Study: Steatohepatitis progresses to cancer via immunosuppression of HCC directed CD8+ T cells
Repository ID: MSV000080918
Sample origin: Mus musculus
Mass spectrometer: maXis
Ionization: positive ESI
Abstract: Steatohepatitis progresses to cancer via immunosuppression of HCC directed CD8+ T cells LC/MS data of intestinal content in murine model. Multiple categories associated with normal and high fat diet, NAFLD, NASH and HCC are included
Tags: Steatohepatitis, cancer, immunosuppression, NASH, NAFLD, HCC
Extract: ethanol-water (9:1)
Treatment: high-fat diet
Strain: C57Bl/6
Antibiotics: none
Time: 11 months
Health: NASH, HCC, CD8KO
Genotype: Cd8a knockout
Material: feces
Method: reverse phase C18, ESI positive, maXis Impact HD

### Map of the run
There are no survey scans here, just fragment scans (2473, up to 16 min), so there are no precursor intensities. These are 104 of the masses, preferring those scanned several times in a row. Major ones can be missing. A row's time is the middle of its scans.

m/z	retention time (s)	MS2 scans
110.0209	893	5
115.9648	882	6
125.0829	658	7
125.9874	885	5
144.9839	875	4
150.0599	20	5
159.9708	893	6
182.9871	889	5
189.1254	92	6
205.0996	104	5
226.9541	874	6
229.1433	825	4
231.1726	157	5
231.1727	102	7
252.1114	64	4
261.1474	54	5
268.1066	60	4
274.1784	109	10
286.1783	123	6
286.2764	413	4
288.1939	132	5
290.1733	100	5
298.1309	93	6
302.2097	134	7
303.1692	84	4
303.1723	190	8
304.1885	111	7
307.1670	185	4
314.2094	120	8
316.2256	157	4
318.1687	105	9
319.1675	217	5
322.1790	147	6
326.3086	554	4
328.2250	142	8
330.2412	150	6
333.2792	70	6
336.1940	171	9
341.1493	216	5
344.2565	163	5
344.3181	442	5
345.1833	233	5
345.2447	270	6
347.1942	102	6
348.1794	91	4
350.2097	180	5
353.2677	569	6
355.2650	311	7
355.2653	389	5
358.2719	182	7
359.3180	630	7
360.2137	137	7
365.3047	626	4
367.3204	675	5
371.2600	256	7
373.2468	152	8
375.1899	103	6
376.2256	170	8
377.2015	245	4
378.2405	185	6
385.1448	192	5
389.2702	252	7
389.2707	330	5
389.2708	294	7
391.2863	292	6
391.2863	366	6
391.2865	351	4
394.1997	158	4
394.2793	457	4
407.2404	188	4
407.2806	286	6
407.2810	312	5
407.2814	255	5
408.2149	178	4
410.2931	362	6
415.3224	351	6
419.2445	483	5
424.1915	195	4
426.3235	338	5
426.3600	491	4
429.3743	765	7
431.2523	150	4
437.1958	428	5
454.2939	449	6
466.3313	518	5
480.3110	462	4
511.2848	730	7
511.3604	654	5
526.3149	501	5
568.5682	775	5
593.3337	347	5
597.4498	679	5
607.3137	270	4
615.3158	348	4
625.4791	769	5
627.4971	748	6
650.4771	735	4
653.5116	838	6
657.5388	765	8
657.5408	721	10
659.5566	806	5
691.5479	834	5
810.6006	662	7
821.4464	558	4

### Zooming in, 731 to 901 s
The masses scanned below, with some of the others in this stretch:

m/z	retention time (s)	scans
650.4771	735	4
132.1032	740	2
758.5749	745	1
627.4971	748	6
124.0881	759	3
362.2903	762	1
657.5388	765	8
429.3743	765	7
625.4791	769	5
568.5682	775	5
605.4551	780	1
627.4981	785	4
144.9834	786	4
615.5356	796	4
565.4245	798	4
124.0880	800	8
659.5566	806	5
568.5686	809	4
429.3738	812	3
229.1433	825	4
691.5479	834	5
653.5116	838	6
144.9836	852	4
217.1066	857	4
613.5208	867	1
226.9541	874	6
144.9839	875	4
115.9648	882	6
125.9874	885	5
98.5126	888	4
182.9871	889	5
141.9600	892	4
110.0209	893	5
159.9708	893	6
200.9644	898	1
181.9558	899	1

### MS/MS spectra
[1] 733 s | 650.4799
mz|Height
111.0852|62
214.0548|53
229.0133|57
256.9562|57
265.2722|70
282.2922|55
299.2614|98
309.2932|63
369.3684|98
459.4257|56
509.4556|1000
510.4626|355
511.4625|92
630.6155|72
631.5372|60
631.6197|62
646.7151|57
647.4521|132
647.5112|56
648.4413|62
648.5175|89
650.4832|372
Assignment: Best ion formula, uncertain: C34H69NO8P+. Class: Glycerophospholipids.

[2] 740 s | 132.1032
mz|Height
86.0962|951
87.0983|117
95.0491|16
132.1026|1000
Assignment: Best ion formula, uncertain: C6H14NO2+. Class: Carboxylic acids and derivatives.

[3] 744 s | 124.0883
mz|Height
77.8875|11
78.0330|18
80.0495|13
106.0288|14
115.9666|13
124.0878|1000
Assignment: Best ion formula, uncertain: C6H10N3+. A better scan would help confirm this.

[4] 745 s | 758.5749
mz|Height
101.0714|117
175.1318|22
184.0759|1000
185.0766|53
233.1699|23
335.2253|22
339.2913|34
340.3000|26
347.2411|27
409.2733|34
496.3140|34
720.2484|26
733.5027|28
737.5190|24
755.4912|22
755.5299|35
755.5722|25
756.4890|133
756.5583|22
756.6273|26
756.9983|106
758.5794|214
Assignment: Likely formula C42H80NO8P ([M+H]+, ion C42H81NO8P+). Class: Glycerophospholipids. A better scan would help confirm this.

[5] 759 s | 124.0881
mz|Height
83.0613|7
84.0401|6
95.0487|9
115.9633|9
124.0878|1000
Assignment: Best ion formula, uncertain: C6H10N3+. A better scan would help confirm this.

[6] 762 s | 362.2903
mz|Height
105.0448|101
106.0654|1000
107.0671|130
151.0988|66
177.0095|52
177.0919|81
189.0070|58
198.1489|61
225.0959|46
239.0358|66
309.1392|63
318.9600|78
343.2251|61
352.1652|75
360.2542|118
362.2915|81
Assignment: Tentative formulas, best first: C19H40NO5+ 0.31. Low-mass fragments fit 106.0654 C7H8N+.

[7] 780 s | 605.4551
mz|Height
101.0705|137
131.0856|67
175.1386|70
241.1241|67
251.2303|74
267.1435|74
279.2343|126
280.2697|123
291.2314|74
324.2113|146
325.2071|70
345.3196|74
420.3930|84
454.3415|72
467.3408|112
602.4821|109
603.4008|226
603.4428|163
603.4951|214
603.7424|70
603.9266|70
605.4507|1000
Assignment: Low-mass fragments fit 101.0705 C4H9N2O+.

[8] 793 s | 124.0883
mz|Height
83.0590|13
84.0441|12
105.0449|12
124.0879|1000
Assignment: Best ion formula, uncertain: C6H10N3+. A better scan would help confirm this.

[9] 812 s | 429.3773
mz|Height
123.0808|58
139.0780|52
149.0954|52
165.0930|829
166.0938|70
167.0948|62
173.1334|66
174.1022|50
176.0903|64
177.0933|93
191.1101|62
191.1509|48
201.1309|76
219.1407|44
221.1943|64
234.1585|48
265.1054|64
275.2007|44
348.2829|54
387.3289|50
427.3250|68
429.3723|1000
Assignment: Composition C29H49O2+; not identified further. A better scan would help confirm this.

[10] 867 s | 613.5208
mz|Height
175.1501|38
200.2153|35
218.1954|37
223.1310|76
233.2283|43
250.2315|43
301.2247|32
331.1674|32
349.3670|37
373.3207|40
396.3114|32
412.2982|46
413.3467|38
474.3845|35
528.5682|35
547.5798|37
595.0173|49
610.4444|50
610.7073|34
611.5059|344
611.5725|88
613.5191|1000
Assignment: Peaks explained: 233.2283 C17H29+, 223.1310 C13H19O3+. Best ion formula, uncertain: C40H69O4+.

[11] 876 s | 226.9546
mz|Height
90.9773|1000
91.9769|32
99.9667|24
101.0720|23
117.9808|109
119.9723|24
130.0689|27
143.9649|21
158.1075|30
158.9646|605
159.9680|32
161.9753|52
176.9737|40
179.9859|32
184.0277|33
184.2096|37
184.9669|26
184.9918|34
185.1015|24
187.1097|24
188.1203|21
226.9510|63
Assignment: Likely salt cluster ion.

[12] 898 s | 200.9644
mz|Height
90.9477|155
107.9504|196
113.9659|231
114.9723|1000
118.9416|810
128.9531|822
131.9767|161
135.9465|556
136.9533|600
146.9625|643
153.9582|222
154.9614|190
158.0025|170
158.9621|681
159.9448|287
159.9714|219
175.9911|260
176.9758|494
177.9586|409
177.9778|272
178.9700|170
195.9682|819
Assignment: Likely inorganic or metal-containing ion. A better scan would help confirm this.

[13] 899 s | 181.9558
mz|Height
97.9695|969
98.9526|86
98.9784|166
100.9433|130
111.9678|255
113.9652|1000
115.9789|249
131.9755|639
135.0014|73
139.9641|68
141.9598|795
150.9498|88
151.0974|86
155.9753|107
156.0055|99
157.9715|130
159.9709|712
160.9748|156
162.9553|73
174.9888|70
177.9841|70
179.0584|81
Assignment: Likely inorganic or metal-containing ion.

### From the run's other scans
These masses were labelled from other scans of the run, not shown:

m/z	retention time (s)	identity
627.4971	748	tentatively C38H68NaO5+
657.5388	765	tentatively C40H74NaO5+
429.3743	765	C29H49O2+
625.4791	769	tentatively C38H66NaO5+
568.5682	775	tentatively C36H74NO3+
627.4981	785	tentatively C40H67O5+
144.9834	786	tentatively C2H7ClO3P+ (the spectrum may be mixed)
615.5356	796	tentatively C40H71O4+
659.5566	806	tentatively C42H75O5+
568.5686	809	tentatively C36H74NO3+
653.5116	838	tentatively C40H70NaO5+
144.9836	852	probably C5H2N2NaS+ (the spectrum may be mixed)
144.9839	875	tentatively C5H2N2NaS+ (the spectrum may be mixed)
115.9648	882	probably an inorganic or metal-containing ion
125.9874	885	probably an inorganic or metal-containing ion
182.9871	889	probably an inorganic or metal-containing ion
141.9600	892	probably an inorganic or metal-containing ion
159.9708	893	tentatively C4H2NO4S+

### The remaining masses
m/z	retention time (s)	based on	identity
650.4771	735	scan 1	tentatively C34H69NO8P+
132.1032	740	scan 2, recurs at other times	tentatively C6H14NO2+ (perhaps background, or a peak's tail)
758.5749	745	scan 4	probably C42H80NO8P [M+H]+
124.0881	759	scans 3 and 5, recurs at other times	tentatively C6H10N3+ (perhaps background, or a peak's tail)
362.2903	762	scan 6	unknown
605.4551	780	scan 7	unknown
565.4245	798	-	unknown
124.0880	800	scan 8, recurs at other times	tentatively C6H10N3+ (perhaps background, or a peak's tail)
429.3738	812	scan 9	probably C29H49O2+
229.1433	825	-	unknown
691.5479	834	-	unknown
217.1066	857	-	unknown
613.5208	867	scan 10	tentatively C40H69O4+
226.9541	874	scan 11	probably a salt cluster ion
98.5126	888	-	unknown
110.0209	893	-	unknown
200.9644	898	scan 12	probably an inorganic or metal-containing ion
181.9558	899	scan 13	probably an inorganic or metal-containing ion